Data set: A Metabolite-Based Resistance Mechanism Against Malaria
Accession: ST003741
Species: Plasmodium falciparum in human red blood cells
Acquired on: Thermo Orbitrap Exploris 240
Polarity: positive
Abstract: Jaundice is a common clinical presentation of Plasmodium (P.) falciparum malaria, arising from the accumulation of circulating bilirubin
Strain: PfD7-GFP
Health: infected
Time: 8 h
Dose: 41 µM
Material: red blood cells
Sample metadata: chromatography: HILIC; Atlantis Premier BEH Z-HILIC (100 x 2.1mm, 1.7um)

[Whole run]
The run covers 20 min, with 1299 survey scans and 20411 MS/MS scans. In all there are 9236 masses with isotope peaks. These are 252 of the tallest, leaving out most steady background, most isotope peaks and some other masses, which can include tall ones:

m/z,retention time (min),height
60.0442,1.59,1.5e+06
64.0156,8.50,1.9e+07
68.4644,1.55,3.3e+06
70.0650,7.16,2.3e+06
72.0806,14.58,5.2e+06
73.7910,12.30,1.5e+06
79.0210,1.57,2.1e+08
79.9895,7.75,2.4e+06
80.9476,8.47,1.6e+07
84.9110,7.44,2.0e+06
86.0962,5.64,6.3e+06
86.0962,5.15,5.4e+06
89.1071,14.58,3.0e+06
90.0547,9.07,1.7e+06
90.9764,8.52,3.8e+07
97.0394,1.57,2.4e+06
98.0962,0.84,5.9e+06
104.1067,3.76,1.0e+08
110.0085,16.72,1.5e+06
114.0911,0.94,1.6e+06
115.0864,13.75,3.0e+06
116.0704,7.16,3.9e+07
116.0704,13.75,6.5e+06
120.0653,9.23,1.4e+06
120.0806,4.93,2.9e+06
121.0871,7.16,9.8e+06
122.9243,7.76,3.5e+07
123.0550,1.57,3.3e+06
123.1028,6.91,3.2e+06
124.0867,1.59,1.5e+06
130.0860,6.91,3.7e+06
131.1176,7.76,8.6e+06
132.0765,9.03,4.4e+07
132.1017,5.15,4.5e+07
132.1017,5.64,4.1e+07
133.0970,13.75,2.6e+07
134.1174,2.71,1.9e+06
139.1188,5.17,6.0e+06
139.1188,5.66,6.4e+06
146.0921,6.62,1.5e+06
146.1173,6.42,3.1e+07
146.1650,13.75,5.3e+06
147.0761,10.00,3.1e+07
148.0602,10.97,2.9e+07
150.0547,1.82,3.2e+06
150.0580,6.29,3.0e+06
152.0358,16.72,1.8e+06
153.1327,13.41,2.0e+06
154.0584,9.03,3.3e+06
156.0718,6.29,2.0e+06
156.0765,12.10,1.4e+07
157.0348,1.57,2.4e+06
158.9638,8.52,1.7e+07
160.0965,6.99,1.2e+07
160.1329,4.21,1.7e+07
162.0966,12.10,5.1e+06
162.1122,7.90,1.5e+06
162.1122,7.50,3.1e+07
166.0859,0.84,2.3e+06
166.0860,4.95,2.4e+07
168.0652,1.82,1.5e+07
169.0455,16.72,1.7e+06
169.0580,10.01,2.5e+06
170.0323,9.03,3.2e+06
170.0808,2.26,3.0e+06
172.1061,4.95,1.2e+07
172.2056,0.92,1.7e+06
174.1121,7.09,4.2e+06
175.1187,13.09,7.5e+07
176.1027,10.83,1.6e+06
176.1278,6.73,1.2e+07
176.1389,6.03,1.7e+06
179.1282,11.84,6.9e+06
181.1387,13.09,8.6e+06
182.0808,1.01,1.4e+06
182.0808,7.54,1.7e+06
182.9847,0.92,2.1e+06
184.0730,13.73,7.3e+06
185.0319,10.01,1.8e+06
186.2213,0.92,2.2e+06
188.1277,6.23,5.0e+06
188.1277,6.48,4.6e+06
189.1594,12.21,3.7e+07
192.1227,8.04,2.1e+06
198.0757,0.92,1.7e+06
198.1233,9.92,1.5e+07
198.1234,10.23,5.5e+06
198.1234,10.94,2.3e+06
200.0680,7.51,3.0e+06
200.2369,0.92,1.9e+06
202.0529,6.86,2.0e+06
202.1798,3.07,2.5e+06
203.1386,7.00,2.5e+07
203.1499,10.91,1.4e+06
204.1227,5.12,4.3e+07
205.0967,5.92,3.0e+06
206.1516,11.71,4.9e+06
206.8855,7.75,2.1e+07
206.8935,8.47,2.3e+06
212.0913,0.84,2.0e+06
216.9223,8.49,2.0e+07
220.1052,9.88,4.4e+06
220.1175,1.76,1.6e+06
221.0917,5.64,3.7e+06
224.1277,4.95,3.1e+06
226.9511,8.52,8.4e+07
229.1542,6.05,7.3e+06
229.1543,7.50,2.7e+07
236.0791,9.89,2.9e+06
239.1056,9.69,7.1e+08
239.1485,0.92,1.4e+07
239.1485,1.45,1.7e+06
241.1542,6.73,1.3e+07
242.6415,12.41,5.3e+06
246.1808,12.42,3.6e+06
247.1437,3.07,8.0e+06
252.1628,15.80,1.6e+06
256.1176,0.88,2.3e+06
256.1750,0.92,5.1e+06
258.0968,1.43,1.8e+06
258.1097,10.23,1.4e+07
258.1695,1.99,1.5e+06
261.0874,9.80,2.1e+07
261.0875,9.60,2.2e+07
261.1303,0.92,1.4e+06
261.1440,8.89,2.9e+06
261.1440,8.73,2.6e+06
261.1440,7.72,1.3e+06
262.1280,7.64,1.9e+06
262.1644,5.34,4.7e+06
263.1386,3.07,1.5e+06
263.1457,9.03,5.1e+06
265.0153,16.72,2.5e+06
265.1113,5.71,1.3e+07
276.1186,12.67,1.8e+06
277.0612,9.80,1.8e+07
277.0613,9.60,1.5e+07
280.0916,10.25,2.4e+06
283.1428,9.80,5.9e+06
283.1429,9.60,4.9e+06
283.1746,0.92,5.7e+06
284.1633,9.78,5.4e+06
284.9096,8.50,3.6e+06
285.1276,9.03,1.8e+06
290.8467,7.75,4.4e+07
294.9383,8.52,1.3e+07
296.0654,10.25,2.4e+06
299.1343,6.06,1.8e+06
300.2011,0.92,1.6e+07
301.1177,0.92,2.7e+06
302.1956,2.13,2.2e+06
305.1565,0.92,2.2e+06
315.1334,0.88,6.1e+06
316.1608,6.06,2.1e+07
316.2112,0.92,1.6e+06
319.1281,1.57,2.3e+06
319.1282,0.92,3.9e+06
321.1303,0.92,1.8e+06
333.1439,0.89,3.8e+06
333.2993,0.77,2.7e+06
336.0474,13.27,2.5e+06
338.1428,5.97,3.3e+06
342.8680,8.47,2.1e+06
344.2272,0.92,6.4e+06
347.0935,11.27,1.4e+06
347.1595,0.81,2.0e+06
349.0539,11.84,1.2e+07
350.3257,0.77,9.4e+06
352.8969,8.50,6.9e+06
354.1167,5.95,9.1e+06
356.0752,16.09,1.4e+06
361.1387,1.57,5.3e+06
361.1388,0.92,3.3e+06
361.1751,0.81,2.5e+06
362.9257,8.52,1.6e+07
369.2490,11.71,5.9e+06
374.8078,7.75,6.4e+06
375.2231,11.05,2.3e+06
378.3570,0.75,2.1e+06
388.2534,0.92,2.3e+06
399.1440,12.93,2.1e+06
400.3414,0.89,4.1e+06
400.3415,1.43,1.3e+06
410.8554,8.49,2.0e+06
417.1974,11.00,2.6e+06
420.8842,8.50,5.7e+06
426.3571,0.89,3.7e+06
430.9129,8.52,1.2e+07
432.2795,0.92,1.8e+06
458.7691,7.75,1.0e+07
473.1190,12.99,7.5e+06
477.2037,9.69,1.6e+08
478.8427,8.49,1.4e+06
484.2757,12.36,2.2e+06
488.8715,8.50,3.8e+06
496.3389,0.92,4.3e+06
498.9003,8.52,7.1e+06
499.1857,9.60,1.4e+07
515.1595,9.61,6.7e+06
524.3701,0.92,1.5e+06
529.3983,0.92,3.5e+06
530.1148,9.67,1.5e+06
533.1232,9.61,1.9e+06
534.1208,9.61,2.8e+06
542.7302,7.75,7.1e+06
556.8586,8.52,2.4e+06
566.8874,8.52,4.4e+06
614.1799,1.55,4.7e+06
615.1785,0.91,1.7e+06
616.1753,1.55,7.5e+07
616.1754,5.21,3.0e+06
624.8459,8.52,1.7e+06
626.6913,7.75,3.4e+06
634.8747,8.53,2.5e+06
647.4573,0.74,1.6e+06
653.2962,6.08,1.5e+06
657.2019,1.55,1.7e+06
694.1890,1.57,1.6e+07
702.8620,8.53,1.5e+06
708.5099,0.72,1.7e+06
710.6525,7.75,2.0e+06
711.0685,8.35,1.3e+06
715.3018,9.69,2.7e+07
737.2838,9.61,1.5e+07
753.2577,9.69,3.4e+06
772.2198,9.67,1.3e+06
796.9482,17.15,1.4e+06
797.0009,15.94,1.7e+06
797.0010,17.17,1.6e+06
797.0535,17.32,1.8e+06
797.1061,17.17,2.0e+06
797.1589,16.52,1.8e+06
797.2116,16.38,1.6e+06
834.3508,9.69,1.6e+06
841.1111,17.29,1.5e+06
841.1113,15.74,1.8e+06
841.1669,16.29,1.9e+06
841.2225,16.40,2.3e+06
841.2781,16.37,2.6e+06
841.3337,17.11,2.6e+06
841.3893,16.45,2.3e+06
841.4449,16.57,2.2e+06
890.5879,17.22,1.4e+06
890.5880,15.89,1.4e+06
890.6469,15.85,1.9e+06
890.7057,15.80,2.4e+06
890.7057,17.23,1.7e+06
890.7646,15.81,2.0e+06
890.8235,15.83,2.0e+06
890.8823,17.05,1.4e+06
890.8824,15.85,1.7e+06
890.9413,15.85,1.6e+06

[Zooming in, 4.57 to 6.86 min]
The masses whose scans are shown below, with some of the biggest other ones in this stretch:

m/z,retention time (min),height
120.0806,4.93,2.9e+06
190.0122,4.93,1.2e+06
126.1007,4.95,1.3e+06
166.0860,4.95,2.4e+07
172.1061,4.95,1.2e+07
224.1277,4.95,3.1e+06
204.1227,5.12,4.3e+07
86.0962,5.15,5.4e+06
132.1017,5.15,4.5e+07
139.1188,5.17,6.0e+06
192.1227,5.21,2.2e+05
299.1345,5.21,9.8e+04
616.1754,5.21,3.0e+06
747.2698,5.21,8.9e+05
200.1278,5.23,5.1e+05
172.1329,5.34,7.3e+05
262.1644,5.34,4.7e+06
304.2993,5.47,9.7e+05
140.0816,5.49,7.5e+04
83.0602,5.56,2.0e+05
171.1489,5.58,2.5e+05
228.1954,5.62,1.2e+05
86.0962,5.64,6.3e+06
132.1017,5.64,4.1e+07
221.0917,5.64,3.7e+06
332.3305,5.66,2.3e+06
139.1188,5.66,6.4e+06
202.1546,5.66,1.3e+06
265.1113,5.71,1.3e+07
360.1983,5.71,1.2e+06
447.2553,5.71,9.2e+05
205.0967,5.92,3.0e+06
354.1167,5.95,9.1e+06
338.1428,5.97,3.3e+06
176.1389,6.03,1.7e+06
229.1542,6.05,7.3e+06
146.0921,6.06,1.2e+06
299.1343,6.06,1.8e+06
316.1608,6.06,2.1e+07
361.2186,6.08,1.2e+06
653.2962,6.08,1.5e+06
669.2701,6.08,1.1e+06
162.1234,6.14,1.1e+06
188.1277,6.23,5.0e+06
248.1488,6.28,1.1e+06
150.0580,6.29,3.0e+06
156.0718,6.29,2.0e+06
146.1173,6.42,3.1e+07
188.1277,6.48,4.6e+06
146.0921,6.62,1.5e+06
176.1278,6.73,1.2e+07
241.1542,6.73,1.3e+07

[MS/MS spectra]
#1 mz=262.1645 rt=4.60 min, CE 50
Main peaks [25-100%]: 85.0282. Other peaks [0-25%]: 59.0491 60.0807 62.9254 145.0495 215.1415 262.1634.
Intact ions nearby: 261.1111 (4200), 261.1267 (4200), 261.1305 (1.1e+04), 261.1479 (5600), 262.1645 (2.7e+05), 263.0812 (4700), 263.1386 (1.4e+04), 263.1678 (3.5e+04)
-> acylcarnitine; CAR 5:0;O; C12H23NO5; [M+H]+.
Peak assignments: 59.0491 = C3H7O+ | 60.0807 = C3H10N+ | 85.0282 = C4H5O2+ | 145.0495 = C6H9O4+ | 262.1634 = C12H24NO5+ (precursor)

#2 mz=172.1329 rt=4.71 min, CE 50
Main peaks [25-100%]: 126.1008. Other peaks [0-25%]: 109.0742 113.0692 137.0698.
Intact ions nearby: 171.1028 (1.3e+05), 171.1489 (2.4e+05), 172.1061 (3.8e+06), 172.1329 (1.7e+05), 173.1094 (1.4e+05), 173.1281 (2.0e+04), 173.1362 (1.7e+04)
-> Composition C9H18NO2+; not identified further. This scan alone may not settle the call. Some main peaks are unassigned, so the spectrum may be mixed. The spectrum may be mixed.

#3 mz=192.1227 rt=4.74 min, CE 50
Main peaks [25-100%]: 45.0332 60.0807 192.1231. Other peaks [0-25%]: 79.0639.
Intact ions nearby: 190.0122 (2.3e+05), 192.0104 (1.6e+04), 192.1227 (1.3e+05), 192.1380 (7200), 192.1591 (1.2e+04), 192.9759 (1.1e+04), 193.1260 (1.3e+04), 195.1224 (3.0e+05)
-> C8H18NO4+; most likely C8H17NO4 as [M+H]+. No structure assigned.
Peak assignments: 45.0332 = C2H5O+ | 60.0807 = C3H10N+ | 192.1231 = C8H18NO4+ (precursor)

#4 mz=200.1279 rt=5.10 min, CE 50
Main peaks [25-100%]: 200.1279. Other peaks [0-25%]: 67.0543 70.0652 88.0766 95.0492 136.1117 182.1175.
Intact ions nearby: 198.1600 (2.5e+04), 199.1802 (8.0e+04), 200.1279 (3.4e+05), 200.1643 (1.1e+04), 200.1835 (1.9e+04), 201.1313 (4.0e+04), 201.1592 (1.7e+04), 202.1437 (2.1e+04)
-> C10H18NO3+; most likely C10H17NO3 as [M+H]+. No structure assigned.
Peak assignments: 67.0543 = C5H7+ | 70.0652 = C4H8N+ | 88.0766 = C4H10NO+ | 95.0492 = C6H7O+ | 136.1117 = C9H14N+ | 182.1175 = C10H16NO2+ | 200.1279 = C10H18NO3+ (precursor)

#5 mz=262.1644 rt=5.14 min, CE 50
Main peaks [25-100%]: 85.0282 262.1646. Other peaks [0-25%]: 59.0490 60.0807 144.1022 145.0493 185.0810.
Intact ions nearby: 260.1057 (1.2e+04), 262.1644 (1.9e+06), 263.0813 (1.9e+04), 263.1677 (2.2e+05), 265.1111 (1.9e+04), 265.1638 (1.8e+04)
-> CAR 5:0;O, C12H23NO5, [M+H]+; acylcarnitine by its class-specific fragments. Only the carbons, unsaturation and extra oxygens of the chain are known.
Peak assignments: 59.0490 = C3H7O+ | 60.0807 = C3H10N+ | 85.0282 = C4H5O2+ | 145.0493 = C6H9O4+ | 262.1646 = C12H24NO5+ (precursor)

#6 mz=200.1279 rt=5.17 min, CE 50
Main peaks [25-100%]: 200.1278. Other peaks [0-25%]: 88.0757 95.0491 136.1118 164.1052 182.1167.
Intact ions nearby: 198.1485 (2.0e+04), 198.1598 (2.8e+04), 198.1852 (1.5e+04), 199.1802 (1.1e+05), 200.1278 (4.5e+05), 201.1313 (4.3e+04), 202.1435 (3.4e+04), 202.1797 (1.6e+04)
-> Composition C10H18NO3+; not identified further.
Peak assignments: 88.0757 = C4H10NO+ | 95.0491 = C6H7O+ | 136.1118 = C9H14N+ | 182.1167 = C10H16NO2+ | 200.1278 = C10H18NO3+ (precursor)

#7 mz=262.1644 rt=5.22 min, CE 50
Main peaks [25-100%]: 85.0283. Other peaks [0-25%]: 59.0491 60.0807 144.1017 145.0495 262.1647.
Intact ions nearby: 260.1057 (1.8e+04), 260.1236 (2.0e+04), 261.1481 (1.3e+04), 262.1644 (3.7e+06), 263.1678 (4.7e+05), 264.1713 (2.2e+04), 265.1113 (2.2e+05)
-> Fragments are those of a acylcarnitine. Mass fits CAR 5:0;O, C12H23NO5, as [M+H]+.
Peak assignments: 59.0491 = C3H7O+ | 60.0807 = C3H10N+ | 85.0283 = C4H5O2+ | 145.0495 = C6H9O4+ | 262.1647 = C12H24NO5+ (precursor)

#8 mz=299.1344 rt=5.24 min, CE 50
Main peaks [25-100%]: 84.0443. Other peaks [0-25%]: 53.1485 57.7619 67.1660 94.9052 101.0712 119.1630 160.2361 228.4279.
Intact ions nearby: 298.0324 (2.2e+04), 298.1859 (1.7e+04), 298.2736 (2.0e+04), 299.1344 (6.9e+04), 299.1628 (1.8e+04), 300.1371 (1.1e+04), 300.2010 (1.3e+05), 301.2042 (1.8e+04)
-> Tentative composition C12H19N4O5+.
Peak assignments: 84.0443 = C4H6NO+ | 101.0712 = C4H9N2O+

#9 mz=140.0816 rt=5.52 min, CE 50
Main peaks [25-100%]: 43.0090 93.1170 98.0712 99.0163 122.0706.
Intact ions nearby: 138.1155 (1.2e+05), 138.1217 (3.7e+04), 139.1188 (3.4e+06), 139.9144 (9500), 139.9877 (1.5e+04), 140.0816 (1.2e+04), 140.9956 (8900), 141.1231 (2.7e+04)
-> C6H10N3O+; most likely C6H9N3O as [M+H]+. No structure assigned.
Peak assignments: 98.0712 = C4H8N3+ | 122.0706 = C6H8N3+
Candidates for C6H9N3O [M+H]+, with the chance of each: 4-Amino-5-hydroxymethyl-2-methylpyrimidine, Cc1ncc(CO)c(=N)[nH]1, p=0.35 | none of these, p=0.65

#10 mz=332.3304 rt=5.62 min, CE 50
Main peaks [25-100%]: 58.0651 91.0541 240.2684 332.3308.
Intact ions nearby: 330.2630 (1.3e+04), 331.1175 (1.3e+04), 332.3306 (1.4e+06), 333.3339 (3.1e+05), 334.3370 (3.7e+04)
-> Composition C23H42N+; not identified further. Class: Benzene and substituted derivatives.
Peak assignments: 58.0651 = C3H8N+ | 91.0541 = C7H7+ | 240.2684 = C16H34N+ | 332.3308 = C23H42N+ (precursor)

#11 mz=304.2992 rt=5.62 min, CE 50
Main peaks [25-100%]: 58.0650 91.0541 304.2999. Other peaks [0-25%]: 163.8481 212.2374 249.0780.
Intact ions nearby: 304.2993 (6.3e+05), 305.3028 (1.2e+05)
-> Composition C21H38N+; not identified further. Class: Benzene and substituted derivatives.
Peak assignments: 58.0650 = C3H8N+ | 91.0541 = C7H7+ | 212.2374 = C14H30N+ | 304.2999 = C21H38N+ (precursor)

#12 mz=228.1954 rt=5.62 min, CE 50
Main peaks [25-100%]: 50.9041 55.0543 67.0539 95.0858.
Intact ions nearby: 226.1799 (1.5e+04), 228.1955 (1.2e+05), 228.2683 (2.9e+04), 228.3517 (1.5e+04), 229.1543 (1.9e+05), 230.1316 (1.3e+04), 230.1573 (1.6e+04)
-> Composition C13H26NO2+; not identified further.
Peak assignments: 55.0543 = C4H7+ | 67.0539 = C5H7+ | 95.0858 = C7H11+

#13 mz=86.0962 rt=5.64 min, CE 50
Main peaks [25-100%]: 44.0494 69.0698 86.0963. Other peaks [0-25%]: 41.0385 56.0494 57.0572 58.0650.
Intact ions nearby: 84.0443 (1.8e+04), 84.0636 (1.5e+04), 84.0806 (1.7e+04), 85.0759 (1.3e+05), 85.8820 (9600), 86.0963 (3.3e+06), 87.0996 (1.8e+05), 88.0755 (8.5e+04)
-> Composition C5H12N+; not identified further. May be an in-source fragment.
Peak assignments: 41.0385 = C3H5+ | 44.0494 = C2H6N+ | 58.0650 = C3H8N+ | 69.0698 = C5H9+ | 86.0963 = C5H12N+ (precursor)

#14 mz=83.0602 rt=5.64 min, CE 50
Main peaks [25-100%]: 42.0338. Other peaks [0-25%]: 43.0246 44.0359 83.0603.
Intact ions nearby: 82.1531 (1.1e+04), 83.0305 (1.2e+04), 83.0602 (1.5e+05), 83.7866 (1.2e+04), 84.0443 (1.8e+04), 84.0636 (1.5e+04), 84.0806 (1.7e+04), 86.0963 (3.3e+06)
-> Composition C4H7N2+; not identified further.
Peak assignments: 42.0338 = C2H4N+ | 83.0603 = C4H7N2+ (precursor)

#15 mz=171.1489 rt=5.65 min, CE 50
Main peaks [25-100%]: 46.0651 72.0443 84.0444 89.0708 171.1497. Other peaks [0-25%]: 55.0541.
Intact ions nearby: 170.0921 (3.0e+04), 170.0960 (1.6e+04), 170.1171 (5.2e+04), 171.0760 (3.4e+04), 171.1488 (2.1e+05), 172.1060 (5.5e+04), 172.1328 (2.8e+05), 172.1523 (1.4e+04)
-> C9H19N2O+; most likely C9H18N2O as [M+H]+. No structure assigned. Class: Organic carbonic acids and derivatives.
Peak assignments: 46.0651 = C2H8N+ | 55.0541 = C4H7+ | 72.0443 = C3H6NO+ | 84.0444 = C4H6NO+ | 89.0708 = C3H9N2O+ | 171.1497 = C9H19N2O+ (precursor)

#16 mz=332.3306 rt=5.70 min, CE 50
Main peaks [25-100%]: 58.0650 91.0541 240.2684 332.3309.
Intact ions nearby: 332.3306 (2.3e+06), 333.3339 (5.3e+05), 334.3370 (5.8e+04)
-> Composition C23H42N+; not identified further. Class: Benzene and substituted derivatives.
Peak assignments: 58.0650 = C3H8N+ | 91.0541 = C7H7+ | 240.2684 = C16H34N+ | 332.3309 = C23H42N+ (precursor)

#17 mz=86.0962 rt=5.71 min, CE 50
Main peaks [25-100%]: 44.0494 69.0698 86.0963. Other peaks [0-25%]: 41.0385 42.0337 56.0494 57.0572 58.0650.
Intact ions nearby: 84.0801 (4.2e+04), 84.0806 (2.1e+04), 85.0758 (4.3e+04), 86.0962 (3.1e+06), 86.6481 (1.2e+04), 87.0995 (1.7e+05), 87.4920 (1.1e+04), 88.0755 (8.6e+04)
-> Composition C5H12N+; not identified further. May be an in-source fragment.
Peak assignments: 41.0385 = C3H5+ | 44.0494 = C2H6N+ | 58.0650 = C3H8N+ | 69.0698 = C5H9+ | 86.0963 = C5H12N+ (precursor)

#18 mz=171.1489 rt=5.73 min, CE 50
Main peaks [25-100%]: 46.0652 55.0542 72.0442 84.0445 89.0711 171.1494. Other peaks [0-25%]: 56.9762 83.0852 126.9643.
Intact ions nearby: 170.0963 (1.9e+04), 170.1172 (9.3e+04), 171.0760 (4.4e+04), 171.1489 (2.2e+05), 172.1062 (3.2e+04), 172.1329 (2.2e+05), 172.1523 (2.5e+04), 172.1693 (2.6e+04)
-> [M+H]+ of C9H18N2O: 3-Cyclohexyl-1,1-dimethylurea, CN(C)C(=O)NC1CCCCC1. Class: Organic carbonic acids and derivatives.
Peak assignments: 46.0652 = C2H8N+ | 55.0542 = C4H7+ | 72.0442 = C3H6NO+ | 83.0852 = C6H11+ from *C1CCCCC1 | 84.0445 = C4H6NO+ | 89.0711 = C3H9N2O+ | 171.1494 = C9H19N2O+ (precursor)
Candidates for C9H18N2O [M+H]+, with the chance of each: 3-Cyclohexyl-1,1-dimethylurea, CN(C)C(=O)NC1CCCCC1, p=0.90 | none of these, p=0.10

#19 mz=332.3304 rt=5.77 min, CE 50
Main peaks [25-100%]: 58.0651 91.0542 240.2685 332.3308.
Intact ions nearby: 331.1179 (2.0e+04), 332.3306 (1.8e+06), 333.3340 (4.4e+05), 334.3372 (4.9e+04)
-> Composition C23H42N+; not identified further. Class: Benzene and substituted derivatives.
Peak assignments: 58.0651 = C3H8N+ | 91.0542 = C7H7+ | 240.2685 = C16H34N+ | 332.3308 = C23H42N+ (precursor)

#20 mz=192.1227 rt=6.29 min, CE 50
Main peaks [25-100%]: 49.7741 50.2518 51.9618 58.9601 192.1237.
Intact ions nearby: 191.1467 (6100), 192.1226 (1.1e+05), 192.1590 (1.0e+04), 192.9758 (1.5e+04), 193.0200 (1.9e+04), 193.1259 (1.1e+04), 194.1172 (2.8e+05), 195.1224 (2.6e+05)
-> Composition C8H18NO4+; not identified further. This scan alone may not settle the call. Some main peaks are unassigned, so the spectrum may be mixed.

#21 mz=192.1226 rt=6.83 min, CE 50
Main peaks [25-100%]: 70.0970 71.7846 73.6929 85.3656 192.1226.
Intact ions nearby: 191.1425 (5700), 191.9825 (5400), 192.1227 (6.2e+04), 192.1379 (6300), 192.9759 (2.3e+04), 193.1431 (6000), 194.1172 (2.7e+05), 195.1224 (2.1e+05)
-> Composition C8H18NO4+; not identified further. This scan alone may not settle the call. Some main peaks are unassigned, so the spectrum may be mixed.

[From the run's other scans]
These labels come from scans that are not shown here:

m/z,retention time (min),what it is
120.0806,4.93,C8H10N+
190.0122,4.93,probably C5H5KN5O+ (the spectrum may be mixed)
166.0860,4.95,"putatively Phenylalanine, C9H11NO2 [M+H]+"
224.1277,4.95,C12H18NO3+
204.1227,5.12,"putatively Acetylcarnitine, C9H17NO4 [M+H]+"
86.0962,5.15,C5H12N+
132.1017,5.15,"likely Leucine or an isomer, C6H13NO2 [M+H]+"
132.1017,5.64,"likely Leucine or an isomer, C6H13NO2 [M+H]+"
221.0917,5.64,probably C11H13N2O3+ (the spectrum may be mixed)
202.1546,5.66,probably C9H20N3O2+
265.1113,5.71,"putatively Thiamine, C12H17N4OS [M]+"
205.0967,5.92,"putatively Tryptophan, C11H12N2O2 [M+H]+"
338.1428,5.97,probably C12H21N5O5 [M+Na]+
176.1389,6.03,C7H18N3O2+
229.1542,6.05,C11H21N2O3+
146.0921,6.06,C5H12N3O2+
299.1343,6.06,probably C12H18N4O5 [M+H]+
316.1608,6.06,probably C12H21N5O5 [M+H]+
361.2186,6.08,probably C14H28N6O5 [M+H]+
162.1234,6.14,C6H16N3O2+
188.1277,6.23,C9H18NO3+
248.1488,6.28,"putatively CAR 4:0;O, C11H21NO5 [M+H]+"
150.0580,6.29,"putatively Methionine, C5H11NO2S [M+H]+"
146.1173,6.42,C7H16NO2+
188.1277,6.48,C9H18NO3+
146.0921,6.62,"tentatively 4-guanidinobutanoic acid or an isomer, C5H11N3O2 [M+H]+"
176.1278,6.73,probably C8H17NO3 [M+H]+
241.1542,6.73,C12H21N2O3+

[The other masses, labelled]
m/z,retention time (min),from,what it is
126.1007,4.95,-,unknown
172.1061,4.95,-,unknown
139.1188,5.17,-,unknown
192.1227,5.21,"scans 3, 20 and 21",probably C8H17NO4 [M+H]+
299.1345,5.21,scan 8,tentatively C12H19N4O5+
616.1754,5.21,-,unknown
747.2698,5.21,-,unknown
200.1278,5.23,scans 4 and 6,probably C10H17NO3 [M+H]+
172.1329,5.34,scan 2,probably C9H18NO2+ (the spectrum may be mixed)
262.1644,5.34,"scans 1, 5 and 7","CAR 5:0;O, C12H23NO5 [M+H]+"
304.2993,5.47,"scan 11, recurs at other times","C21H38N+ (perhaps background, or a peak's tail)"
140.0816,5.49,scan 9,probably C6H9N3O [M+H]+
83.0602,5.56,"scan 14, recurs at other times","C4H7N2+ (perhaps background, or a peak's tail)"
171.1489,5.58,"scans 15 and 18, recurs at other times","3-Cyclohexyl-1,1-dimethylurea, C9H18N2O [M+H]+ (perhaps background, or a peak's tail)"
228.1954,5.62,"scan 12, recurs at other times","C13H26NO2+ (perhaps background, or a peak's tail)"
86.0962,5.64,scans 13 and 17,C5H12N+
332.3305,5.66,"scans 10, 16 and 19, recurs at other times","C23H42N+ (perhaps background, or a peak's tail)"
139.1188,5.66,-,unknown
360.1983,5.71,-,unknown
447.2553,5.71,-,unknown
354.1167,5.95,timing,probably [M+K]+ of the molecule that gives 338.1428 (C12H21N5O5)
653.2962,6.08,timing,probably [2M+Na]+ of the molecule that gives 316.1608 (C12H21N5O5)
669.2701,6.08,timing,probably [2M+K]+ of the molecule that gives 316.1608 (C12H21N5O5)
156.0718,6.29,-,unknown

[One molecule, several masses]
- At 5.97 min, 2 masses probably come from one molecule, C12H21N5O5: 338.1428 [M+Na]+ and 354.1167 [M+K]+.
- At 6.06 min, 3 masses probably come from one molecule, C12H21N5O5: 316.1608 [M+H]+, 653.2962 [2M+Na]+ and 669.2701 [2M+K]+.